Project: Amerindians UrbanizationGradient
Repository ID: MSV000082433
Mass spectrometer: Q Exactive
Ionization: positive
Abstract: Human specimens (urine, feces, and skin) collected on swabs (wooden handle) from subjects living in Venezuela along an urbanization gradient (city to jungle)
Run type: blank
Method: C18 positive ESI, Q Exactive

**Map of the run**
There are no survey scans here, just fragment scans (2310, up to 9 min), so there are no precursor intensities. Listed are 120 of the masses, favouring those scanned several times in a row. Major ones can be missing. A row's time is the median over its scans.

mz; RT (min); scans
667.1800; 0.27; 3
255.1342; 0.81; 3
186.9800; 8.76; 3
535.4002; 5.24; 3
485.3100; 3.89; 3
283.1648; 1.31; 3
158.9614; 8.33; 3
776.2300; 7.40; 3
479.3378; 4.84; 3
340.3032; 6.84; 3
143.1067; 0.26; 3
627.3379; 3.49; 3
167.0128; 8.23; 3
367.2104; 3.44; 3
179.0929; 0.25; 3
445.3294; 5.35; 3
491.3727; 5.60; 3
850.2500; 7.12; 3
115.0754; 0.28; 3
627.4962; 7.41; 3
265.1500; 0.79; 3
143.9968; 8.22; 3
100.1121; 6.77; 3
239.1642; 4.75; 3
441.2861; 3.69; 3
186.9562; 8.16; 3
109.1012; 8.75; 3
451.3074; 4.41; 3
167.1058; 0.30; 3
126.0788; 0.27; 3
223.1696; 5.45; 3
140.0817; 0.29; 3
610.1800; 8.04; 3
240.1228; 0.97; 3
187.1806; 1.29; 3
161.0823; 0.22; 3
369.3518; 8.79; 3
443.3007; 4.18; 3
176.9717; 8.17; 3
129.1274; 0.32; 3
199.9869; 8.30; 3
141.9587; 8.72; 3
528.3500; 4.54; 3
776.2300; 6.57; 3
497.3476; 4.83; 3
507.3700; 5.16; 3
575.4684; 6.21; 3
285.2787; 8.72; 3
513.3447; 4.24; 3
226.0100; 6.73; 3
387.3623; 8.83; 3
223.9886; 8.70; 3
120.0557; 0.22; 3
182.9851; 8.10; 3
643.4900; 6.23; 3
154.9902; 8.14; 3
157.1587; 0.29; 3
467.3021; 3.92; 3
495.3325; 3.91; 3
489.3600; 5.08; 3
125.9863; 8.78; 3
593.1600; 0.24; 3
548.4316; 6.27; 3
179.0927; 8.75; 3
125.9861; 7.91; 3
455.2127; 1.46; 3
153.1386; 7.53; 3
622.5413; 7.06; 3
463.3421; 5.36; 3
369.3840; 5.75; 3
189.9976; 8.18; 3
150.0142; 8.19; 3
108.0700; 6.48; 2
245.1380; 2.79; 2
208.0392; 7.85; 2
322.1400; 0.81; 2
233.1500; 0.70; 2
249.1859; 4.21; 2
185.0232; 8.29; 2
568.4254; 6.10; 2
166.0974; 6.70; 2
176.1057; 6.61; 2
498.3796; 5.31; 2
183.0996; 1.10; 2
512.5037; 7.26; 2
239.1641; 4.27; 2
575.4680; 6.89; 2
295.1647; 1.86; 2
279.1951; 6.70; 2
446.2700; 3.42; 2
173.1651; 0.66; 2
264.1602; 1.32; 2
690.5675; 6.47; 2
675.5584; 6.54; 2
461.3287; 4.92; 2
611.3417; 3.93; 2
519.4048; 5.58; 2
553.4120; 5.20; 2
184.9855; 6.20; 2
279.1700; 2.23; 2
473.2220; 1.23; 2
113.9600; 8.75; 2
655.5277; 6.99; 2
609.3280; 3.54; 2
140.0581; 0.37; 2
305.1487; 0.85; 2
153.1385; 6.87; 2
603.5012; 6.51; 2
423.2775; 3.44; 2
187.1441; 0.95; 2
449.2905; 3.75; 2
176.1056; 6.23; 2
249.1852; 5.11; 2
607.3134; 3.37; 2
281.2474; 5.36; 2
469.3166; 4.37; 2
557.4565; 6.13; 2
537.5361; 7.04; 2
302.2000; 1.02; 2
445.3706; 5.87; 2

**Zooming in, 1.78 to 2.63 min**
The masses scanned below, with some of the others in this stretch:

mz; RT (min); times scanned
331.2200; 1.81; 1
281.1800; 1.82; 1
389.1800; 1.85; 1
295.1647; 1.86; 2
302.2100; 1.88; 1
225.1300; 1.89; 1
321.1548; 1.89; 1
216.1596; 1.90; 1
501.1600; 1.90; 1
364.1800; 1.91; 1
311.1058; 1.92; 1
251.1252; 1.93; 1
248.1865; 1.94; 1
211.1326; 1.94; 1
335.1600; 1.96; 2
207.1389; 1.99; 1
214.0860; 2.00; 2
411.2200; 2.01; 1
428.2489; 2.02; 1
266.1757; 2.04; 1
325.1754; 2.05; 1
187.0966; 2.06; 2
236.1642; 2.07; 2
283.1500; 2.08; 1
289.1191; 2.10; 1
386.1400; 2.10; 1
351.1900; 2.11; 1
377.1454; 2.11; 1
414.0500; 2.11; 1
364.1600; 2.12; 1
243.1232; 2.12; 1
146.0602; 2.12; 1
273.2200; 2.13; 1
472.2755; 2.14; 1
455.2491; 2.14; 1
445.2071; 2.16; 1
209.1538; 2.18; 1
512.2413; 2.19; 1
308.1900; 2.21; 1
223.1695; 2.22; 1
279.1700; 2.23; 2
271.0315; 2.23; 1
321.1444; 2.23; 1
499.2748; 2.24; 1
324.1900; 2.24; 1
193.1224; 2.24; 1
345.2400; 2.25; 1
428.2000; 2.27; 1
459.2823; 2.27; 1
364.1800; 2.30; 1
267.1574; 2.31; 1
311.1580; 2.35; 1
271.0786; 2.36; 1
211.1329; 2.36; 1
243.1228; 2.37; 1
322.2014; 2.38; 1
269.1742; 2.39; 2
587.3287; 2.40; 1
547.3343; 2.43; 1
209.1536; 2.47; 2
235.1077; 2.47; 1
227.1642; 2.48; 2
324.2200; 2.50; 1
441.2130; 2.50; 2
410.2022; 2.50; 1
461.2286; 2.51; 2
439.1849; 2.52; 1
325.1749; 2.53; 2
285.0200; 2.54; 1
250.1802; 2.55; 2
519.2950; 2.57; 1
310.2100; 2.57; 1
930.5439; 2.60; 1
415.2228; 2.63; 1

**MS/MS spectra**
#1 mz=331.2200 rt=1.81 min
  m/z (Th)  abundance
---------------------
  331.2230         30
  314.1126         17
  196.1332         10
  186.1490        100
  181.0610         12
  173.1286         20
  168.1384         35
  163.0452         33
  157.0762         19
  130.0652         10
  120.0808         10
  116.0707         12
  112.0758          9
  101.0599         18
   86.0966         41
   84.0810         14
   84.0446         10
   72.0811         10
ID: Ion C16H31N2O5+, likely [M+H]+ of C16H30N2O5; structure open. Class: Carboxylic acids and derivatives.
Assigned peaks:
  72.0811 C4H10N+
  84.0446 C4H6NO+
  84.0810 C5H10N+
  86.0966 C5H12N+
  101.0599 C5H9O2+
  112.0758 C6H10NO+
  116.0707 C5H10NO2+
  120.0808 C8H10N+
  130.0652 C9H8N+
  157.0762 C10H9N2+
  168.1384 C10H18NO+
  173.1286 C8H17N2O2+
  181.0610 C8H9N2O3+
  186.1490 C10H20NO2+
  196.1332 C11H18NO2+
  331.2230 C16H31N2O5+ precursor

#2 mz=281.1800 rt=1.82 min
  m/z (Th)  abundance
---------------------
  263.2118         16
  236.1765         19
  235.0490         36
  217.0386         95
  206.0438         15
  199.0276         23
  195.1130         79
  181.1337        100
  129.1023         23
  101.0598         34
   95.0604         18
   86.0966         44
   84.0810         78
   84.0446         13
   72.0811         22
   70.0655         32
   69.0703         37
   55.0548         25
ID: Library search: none. Formula: undetermined. Low-mass fragments fit 95.0604 C5H7N2+, 86.0966 C5H12N+, 84.0810 C5H10N+, 72.0811 C4H10N+, 70.0655 C4H8N+, 69.0703 C5H9+, 55.0548 C4H7+.

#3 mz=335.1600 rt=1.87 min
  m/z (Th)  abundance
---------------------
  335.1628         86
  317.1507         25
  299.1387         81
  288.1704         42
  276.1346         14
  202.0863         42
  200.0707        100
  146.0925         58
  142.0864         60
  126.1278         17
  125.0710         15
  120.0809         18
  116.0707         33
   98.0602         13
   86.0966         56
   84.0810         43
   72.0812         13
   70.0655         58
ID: Tentative composition C17H23N2O5+.
Assigned peaks:
  70.0655 C4H8N+
  72.0812 C4H10N+
  84.0810 C5H10N+
  86.0966 C5H12N+
  98.0602 C5H8NO+
  116.0707 C5H10NO2+
  120.0809 C8H10N+
  125.0710 C6H9N2O+
  126.1278 C8H16N+
  142.0864 C7H12NO2+
  200.0707 C12H10NO2+
  202.0863 C12H12NO2+
  276.1346 C16H20O4+•
  299.1387 C17H19N2O3+ (2 H2O lost)
  317.1507 C17H21N2O4+ (H2O lost)
  335.1628 C17H23N2O5+ precursor

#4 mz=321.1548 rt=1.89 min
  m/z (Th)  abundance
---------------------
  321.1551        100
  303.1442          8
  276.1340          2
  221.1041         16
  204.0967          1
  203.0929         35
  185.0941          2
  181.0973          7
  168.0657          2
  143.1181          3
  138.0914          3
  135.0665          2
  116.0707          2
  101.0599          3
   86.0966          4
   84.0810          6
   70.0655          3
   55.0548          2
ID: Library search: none. Ranked ion formulas (unconfirmed): C15H21N4O4+, score 0.68. Top candidate: [M+H]+ of C15H20N4O4. If C15H21N4O4+: fragments: 303.1442 C15H19N4O3+, 276.1340 C14H18N3O3+, 221.1041 C10H13N4O2+, 203.0929 C10H11N4O+, 181.0973 C9H13N2O2+, 168.0657 C8H10NO3+, 143.1181 C7H15N2O+, 138.0914 C8H12NO+, 135.0665 C6H7N4+, 116.0707 C5H10NO2+, 101.0599 C5H9O2+, 86.0966 C5H12N+, 84.0810 C5H10N+, 70.0655 C4H8N+, 55.0548 C4H7+. Precursor loses H2O to 303.1442.

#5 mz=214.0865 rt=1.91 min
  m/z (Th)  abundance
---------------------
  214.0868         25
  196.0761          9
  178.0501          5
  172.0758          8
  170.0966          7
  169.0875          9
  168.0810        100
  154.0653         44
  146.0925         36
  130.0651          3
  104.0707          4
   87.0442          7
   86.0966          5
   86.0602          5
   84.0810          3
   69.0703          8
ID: The ion is C13H12NO2+. This scan alone may not settle the call.
Assigned peaks:
  87.0442 C4H7O2+
  154.0653 C11H8N+ (C2H4O2 lost)
  168.0810 C12H10N+ (CH2O2 lost)
  170.0966 C12H12N+ (CO2 lost)
  172.0758 C11H10NO+ (C2H2O lost)
  196.0761 C13H10NO+ (H2O lost)
  214.0868 C13H12NO2+ precursor

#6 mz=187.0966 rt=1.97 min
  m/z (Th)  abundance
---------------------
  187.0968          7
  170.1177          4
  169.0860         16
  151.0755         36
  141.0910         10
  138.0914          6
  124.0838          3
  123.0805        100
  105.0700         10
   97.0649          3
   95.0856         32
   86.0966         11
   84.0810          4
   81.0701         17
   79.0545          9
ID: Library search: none. Formula: undetermined. Precursor loses H2O to 169.0860, 2 H2O to 151.0755, CH2O2 to 141.0910, CH2O2 + H2O to 123.0805. Low-mass fragments fit 95.0856 C7H11+, 81.0701 C6H9+, 79.0545 C6H7+.

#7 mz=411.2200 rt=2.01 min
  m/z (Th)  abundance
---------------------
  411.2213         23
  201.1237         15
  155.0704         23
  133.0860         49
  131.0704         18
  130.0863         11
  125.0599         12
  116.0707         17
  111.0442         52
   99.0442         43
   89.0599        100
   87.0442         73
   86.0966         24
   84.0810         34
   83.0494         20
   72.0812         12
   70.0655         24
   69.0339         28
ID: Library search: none. Formula: undetermined. Low-mass fragments fit 116.0707 C5H10NO2+, 89.0599 C4H9O2+, 87.0442 C4H7O2+, 86.0966 C5H12N+, 84.0810 C5H10N+, 72.0812 C4H10N+, 70.0655 C4H8N+, 69.0339 C4H5O+.

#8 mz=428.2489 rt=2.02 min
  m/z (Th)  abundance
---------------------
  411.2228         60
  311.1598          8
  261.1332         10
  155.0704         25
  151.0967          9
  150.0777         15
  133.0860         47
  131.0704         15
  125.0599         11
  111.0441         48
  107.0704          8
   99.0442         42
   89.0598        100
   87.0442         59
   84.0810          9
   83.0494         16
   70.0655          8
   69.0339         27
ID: Ion C18H38NO10+, likely [M+NH4]+ of C18H34O10; structure open.
Assigned peaks:
  69.0339 C4H5O+
  83.0494 C5H7O+
  87.0442 C4H7O2+
  89.0598 C4H9O2+
  99.0442 C5H7O2+
  107.0704 C4H11O3+
  111.0441 C6H7O2+
  125.0599 C7H9O2+
  131.0704 C6H11O3+
  151.0967 C6H15O4+
  155.0704 C8H11O3+
  411.2228 C18H35O10+ (NH3 lost)

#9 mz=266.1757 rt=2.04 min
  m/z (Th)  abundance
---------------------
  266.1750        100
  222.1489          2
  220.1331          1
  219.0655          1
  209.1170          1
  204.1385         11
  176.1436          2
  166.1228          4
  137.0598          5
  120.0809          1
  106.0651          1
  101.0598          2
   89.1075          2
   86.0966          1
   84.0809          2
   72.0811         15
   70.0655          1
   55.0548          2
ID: The ion is C15H24NO3+.
Possible structures for C15H23NO3 [M+H]+ (probability):
  0.20 oxprenolol, C=CCOc1ccccc1OCC(O)CNC(C)C
  0.80 none of these
Assigned peaks:
  55.0548 C4H7+
  70.0655 C4H8N+
  72.0811 C4H10N+
  84.0809 C5H10N+
  86.0966 C5H12N+
  101.0598 C5H9O2+
  106.0651 C7H8N+
  120.0809 C8H10N+
  137.0598 C8H9O2+
  166.1228 C10H16NO+
  176.1436 C12H18N+ (C3H6O3 lost)
  204.1385 C13H18NO+ (C2H6O2 lost)
  209.1170 C12H17O3+ (C3H7N lost)
  220.1331 C13H18NO2+ (C2H6O lost)
  222.1489 C13H20NO2+ (C2H4O lost)
  266.1750 C15H24NO3+ precursor

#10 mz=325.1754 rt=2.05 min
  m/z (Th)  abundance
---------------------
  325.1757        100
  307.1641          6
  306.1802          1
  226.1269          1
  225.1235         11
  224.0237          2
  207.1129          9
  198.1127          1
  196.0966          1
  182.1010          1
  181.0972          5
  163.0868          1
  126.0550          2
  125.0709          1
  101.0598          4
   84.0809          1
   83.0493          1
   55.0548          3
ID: Tentative composition C16H25N2O5+.
Assigned peaks:
  55.0548 C4H7+
  83.0493 C5H7O+
  84.0809 C5H10N+
  101.0598 C5H9O2+
  125.0709 C6H9N2O+
  126.0550 C6H8NO2+
  163.0868 C9H11N2O+
  181.0972 C9H13N2O2+
  196.0966 C10H14NO3+
  198.1127 C10H16NO3+
  207.1129 C11H15N2O2+
  225.1235 C11H17N2O3+
  307.1641 C16H23N2O4+ (H2O lost)
  325.1757 C16H25N2O5+ precursor

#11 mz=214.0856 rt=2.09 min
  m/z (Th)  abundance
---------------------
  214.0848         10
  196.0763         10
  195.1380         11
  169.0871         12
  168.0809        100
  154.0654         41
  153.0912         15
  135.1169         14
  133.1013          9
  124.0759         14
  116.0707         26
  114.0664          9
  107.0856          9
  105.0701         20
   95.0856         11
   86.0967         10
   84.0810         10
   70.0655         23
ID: The ion is C13H12NO2+. May be an in-source fragment.
Assigned peaks:
  105.0701 C8H9+
  154.0654 C11H8N+ (C2H4O2 lost)
  168.0809 C12H10N+ (CH2O2 lost)
  196.0763 C13H10NO+ (H2O lost)
  214.0848 C13H12NO2+ precursor

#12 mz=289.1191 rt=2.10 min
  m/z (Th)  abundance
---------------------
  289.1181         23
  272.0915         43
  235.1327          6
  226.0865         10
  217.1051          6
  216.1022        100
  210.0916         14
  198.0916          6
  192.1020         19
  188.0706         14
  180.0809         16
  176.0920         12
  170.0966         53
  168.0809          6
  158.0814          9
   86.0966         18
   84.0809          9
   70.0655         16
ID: Ion C15H17N2O4+, likely [M+H]+ of C15H16N2O4; structure open.
Possible structures for C15H16N2O4 [M+H]+ (probability):
  0.38 O=C(O)CCC1NC(C(=O)O)Cc2c1[nH]c1ccccc21
  0.62 none of these
Assigned peaks:
  70.0655 C4H8N+
  84.0809 C5H10N+
  86.0966 C5H12N+
  158.0814 C7H12NO3+
  168.0809 C12H10N+
  170.0966 C12H12N+
  180.0809 C13H10N+
  188.0706 C11H10NO2+
  192.1020 C11H14NO2+ (C4H3NO2 lost)
  198.0916 C13H12NO+ (C2H5NO3 lost)
  210.0916 C14H12NO+ (CH5NO3 lost)
  216.1022 C13H14NO2+ (C2H3NO2 lost)
  226.0865 C14H12NO2+ (CH5NO2 lost)
  272.0915 C15H14NO4+ (NH3 lost)
  289.1181 C15H17N2O4+ precursor

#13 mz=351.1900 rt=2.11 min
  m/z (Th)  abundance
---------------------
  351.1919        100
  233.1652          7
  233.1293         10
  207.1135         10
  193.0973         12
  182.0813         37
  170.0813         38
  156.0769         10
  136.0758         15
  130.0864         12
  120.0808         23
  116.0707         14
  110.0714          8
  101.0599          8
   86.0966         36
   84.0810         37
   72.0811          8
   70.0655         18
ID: Ion C18H27N2O5+, likely [M+H]+ of C18H26N2O5; structure open.
Assigned peaks:
  70.0655 C4H8N+
  72.0811 C4H10N+
  84.0810 C5H10N+
  86.0966 C5H12N+
  101.0599 C5H9O2+
  116.0707 C5H10NO2+
  120.0808 C8H10N+
  130.0864 C6H12NO2+
  136.0758 C8H10NO+
  170.0813 C8H12NO3+
  182.0813 C9H12NO3+
  193.0973 C10H13N2O2+
  207.1135 C11H15N2O2+
  233.1293 C13H17N2O2+
  233.1652 C14H21N2O+
  351.1919 C18H27N2O5+ precursor

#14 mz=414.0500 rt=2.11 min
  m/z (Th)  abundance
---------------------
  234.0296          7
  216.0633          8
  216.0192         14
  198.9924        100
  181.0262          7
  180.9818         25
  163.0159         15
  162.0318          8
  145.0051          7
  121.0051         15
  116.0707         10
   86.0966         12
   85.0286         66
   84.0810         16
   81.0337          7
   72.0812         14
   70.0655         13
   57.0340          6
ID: The ion is C12H23Cl3NO8+.
Assigned peaks:
  57.0340 C3H5O+
  81.0337 C5H5O+
  85.0286 C4H5O2+
  121.0051 C4H6ClO2+
  145.0051 C6H6ClO2+
  162.0318 C6H9ClNO2+
  163.0159 C6H8ClO3+
  180.9818 C6H7Cl2O2+
  181.0262 C6H10ClO4+
  198.9924 C6H9Cl2O3+
  216.0192 C6H12Cl2NO3+
  216.0633 C6H15ClNO5+
  234.0296 C6H14Cl2NO4+

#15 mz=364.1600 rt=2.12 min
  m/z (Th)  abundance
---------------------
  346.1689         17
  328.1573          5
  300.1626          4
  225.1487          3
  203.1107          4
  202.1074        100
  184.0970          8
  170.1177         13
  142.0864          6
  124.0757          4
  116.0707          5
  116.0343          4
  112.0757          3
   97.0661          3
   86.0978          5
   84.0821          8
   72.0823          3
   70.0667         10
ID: The ion is C15H26NO9+.
Possible structures for C15H27NO10 [M+H-H2O]+ (probability):
  0.11 CC(C)(COC1OC(CO)C(O)C(O)C1O)C(O)C(=O)NCCC(=O)O
  0.89 none of these
Assigned peaks:
  116.0343 C4H6NO3+
  116.0707 C5H10NO2+
  124.0757 C7H10NO+
  142.0864 C7H12NO2+
  170.1177 C9H16NO2+
  184.0970 C9H14NO3+
  202.1074 C9H16NO4+

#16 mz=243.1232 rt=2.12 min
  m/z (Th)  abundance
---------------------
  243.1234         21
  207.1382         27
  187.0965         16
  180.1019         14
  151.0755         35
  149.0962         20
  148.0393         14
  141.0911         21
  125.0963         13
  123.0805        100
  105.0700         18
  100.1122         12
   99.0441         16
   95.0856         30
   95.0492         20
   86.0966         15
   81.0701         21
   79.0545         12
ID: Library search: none. Formula: undetermined. Precursor loses C6H10O5 to 81.0701. Low-mass fragments fit 105.0700 C8H9+, 100.1122 C6H14N+, 95.0856 C7H11+, 86.0966 C5H12N+, 81.0701 C6H9+, 79.0545 C6H7+.

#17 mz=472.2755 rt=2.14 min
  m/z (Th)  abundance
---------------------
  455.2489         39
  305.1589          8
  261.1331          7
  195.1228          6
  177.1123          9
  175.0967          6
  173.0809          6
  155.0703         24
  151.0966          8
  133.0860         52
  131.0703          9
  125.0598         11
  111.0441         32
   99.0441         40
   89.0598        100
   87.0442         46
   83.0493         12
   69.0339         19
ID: Ion C20H42NO11+, likely [M+NH4]+ of C20H38O11; structure open.
Possible structures for C20H38O11 [M+NH4]+ (probability):
  0.12 OCCOCCOCCOCCOC1COC2C(OCCOCCOCCO)COC12 (in silico)
  0.03 OCCOCCOCCOCCOC=COC=COCCOCCOCCOCCO (in silico)
  0.85 none of these
Assigned peaks:
  69.0339 C4H5O+
  83.0493 C5H7O+
  87.0442 C4H7O2+
  89.0598 C4H9O2+
  99.0441 C5H7O2+
  111.0441 C6H7O2+
  125.0598 C7H9O2+
  131.0703 C6H11O3+
  151.0966 C6H15O4+
  155.0703 C8H11O3+
  173.0809 C8H13O4+
  175.0967 C8H15O4+
  177.1123 C8H17O4+
  195.1228 C8H19O5+
  455.2489 C20H39O11+ (NH3 lost)

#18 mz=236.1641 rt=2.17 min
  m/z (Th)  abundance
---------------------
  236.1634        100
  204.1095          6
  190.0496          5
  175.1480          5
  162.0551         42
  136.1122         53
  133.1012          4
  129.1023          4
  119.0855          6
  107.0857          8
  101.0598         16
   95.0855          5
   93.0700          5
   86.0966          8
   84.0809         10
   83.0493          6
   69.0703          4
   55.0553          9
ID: The ion is C14H22NO2+.
Assigned peaks:
  55.0553 C4H7+
  69.0703 C5H9+
  83.0493 C5H7O+
  84.0809 C5H10N+
  86.0966 C5H12N+
  93.0700 C7H9+
  95.0855 C7H11+
  101.0598 C5H9O2+
  107.0857 C8H11+
  119.0855 C9H11+
  136.1122 C9H14N+
  175.1480 C13H19+ (CH3NO2 lost)
  236.1634 C14H22NO2+ precursor

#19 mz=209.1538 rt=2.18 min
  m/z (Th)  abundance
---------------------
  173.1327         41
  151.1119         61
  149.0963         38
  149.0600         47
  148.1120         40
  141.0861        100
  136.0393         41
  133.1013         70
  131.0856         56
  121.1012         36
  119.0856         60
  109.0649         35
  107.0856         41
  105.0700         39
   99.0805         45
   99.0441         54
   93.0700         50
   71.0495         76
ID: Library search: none. Formula: undetermined. Precursor loses 2 H2O to 173.1327. Low-mass fragments fit 148.1120 C10H14N+, 119.0856 C9H11+, 107.0856 C8H11+, 105.0700 C8H9+, 93.0700 C7H9+, 71.0495 C4H7O+.

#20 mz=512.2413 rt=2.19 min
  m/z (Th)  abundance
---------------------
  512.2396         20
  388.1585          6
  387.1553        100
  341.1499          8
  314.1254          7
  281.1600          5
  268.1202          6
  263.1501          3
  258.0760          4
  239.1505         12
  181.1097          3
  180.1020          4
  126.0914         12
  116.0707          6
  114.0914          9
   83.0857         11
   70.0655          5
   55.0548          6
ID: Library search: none. Formula: undetermined. Low-mass fragments fit 116.0707 C5H10NO2+, 83.0857 C6H11+, 70.0655 C4H8N+, 55.0548 C4H7+.

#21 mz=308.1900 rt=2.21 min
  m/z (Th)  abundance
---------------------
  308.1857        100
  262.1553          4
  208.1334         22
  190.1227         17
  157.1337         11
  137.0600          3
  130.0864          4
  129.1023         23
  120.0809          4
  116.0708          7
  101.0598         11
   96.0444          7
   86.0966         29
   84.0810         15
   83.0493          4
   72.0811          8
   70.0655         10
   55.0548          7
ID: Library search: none. Formula: undetermined. Low-mass fragments fit 120.0809 C8H10N+, 116.0708 C5H10NO2+, 86.0966 C5H12N+, 84.0810 C5H10N+, 72.0811 C4H10N+, 70.0655 C4H8N+, 55.0548 C4H7+.

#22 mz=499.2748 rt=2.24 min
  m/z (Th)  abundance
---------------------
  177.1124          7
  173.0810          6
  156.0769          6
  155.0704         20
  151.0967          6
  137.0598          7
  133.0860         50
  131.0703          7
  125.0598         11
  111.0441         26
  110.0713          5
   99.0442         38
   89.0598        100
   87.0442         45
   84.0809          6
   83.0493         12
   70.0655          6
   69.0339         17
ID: Ion C22H43O12+, likely [M+H]+ of C22H42O12; structure open.
Possible structures for C22H42O12 [M+H]+ (probability):
  0.43 OCCOCCOCCOCCOC1COC2C(OCCOCCOCCOCCO)COC12
  0.11 O=C(CCCCC(=O)OCCOCCOCCOCCO)OCCOCCOCCOCCO
  0.46 none of these
Assigned peaks:
  69.0339 C4H5O+
  83.0493 C5H7O+
  87.0442 C4H7O2+
  89.0598 C4H9O2+
  99.0442 C5H7O2+
  111.0441 C6H7O2+
  125.0598 C7H9O2+
  131.0703 C6H11O3+
  137.0598 C8H9O2+
  151.0967 C6H15O4+
  155.0704 C8H11O3+
  173.0810 C8H13O4+
  177.1124 C8H17O4+

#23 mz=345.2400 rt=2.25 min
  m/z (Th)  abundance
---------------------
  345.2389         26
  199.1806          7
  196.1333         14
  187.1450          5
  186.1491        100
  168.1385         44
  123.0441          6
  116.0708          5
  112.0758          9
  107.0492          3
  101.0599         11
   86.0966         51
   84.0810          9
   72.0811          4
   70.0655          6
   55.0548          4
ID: Ion C17H33N2O5+, likely [M+H]+ of C17H32N2O5; structure open. Class: Carboxylic acids and derivatives.
Assigned peaks:
  70.0655 C4H8N+
  84.0810 C5H10N+
  86.0966 C5H12N+
  101.0599 C5H9O2+
  112.0758 C6H10NO+
  116.0708 C5H10NO2+
  123.0441 C7H7O2+
  168.1385 C10H18NO+
  186.1491 C10H20NO2+
  187.1450 C9H19N2O2+
  196.1333 C11H18NO2+
  199.1806 C11H23N2O+
  345.2389 C17H33N2O5+ precursor

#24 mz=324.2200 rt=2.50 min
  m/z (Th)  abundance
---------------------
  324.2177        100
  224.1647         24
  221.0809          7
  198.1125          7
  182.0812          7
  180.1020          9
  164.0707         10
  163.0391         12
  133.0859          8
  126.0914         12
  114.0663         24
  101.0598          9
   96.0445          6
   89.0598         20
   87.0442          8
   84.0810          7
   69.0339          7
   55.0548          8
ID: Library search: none. Formula: undetermined. Low-mass fragments fit 89.0598 C4H9O2+, 87.0442 C4H7O2+, 84.0810 C5H10N+, 69.0339 C4H5O+, 55.0548 C4H7+.

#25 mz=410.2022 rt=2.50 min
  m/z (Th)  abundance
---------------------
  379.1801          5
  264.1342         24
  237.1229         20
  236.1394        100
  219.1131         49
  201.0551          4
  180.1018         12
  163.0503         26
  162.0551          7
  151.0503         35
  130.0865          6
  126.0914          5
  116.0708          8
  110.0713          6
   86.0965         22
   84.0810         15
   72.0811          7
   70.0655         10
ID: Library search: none. Formula: undetermined. Precursor loses C12H20O10 to 86.0965. Low-mass fragments fit 116.0708 C5H10NO2+, 86.0965 C5H12N+, 84.0810 C5H10N+, 72.0811 C4H10N+, 70.0655 C4H8N+.

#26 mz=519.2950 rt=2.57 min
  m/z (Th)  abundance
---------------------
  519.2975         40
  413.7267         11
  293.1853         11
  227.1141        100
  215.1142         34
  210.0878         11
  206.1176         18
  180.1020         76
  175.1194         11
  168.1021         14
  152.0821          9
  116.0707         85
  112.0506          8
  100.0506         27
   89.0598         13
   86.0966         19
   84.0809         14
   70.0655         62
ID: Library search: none. Formula: undetermined. Low-mass fragments fit 116.0707 C5H10NO2+, 89.0598 C4H9O2+, 86.0966 C5H12N+, 84.0809 C5H10N+, 70.0655 C4H8N+.

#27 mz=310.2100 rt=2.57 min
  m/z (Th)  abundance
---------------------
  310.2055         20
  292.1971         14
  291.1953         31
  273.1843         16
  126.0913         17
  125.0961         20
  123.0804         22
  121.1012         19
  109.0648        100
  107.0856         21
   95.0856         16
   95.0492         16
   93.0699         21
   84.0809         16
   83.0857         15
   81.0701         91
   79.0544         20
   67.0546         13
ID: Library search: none. Formula: undetermined. Low-mass fragments fit 107.0856 C8H11+, 95.0856 C7H11+, 93.0699 C7H9+, 84.0809 C5H10N+, 83.0857 C6H11+, 81.0701 C6H9+, 79.0544 C6H7+, 67.0546 C5H7+.

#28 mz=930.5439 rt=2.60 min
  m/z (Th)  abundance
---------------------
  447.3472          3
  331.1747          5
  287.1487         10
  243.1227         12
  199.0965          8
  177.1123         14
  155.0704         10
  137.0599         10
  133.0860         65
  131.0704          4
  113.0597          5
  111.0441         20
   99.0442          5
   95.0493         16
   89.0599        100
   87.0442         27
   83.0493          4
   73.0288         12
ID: Ion C40H84NO22+, likely [2M+NH4]+ of C20H40O11; structure open. This ion alone may not settle the call.
Assigned peaks:
  73.0288 C3H5O2+
  87.0442 C4H7O2+
  89.0599 C4H9O2+
  95.0493 C6H7O+
  99.0442 C5H7O2+
  111.0441 C6H7O2+
  113.0597 C6H9O2+
  131.0704 C6H11O3+
  137.0599 C8H9O2+
  155.0704 C8H11O3+
  177.1123 C8H17O4+
  199.0965 C10H15O4+
  243.1227 C12H19O5+
  287.1487 C14H23O6+
  331.1747 C16H27O7+

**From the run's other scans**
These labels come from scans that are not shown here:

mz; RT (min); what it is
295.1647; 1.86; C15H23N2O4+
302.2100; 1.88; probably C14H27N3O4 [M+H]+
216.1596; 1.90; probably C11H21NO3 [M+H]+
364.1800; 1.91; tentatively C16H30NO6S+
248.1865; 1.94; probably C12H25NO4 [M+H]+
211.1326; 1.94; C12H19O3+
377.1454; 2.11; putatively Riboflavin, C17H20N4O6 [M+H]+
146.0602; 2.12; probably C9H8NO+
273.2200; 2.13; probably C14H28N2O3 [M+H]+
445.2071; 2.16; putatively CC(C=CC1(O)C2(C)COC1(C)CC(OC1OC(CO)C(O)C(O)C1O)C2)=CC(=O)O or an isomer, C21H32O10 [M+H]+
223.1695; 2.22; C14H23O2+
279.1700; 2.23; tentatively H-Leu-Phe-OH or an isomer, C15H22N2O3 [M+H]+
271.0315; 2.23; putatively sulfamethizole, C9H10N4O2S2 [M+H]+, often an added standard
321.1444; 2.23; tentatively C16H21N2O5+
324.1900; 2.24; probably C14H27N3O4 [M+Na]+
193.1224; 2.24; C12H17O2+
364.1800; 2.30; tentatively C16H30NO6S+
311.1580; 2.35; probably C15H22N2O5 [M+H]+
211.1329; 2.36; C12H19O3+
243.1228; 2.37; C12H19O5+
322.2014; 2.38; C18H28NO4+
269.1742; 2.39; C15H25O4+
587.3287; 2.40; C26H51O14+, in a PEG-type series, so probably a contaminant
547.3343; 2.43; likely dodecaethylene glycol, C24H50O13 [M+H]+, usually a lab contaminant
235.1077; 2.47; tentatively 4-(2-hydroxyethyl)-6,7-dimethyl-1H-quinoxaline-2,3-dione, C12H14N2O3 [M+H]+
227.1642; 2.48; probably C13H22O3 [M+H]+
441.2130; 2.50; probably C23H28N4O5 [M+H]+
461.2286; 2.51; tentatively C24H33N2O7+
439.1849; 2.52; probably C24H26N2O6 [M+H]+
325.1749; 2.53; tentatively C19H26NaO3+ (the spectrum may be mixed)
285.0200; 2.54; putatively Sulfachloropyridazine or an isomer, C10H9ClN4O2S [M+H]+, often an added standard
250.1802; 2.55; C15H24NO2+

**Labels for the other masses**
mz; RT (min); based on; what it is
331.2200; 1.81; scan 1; probably C16H30N2O5 [M+H]+
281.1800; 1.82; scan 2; no label
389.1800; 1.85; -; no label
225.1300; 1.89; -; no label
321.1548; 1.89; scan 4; no label
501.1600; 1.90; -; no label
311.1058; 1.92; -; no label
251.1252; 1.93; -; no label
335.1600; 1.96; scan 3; tentatively C17H23N2O5+
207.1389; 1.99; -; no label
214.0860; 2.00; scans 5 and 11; probably C13H12NO2+
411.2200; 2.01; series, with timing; probably [M+H]+ of the molecule that gives 428.2489 (C18H34O10), in a PEG-type series, so probably a contaminant
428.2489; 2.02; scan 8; probably C18H34O10 [M+NH4]+, in a PEG-type series, so probably a contaminant
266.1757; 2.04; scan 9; C15H24NO3+
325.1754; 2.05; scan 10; tentatively C16H25N2O5+
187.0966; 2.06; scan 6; no label
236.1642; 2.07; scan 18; C14H22NO2+
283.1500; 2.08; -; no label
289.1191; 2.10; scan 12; probably C15H16N2O4 [M+H]+
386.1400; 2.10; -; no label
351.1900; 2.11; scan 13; probably C18H26N2O5 [M+H]+
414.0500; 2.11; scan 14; C12H23Cl3NO8+
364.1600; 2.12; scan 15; C15H26NO9+
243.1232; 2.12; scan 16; no label
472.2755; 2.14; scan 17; probably C20H38O11 [M+NH4]+, in a PEG-type series, so probably a contaminant
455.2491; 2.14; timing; probably [M+H]+ of the molecule that gives 472.2755 (C20H38O11), in a PEG-type series, so probably a contaminant
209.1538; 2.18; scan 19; no label
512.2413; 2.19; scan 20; no label
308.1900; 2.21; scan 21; no label
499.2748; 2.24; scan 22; probably C22H42O12 [M+H]+, in a PEG-type series, so probably a contaminant
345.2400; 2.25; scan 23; probably C17H32N2O5 [M+H]+
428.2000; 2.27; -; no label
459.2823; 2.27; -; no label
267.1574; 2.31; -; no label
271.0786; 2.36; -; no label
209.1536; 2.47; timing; probably [M+H-H2O]+ of the molecule that gives 227.1642 (C13H22O3)
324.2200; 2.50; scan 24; no label
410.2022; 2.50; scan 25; no label
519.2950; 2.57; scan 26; no label
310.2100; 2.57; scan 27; no label
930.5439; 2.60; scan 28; probably C20H40O11 [2M+NH4]+
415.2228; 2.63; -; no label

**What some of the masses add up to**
- At 2.02 min, 2 masses probably come from one molecule, C18H34O10, in a PEG-type series, so probably a contaminant: 428.2489 [M+NH4]+ and 411.2200 [M+H]+.
- At 2.14 min, 2 masses probably come from one molecule, C20H38O11, in a PEG-type series, so probably a contaminant: 472.2755 [M+NH4]+ and 455.2491 [M+H]+.
- At 2.48 min, 2 masses probably come from one molecule, C13H22O3: 227.1642 [M+H]+ and 209.1536 [M+H-H2O]+.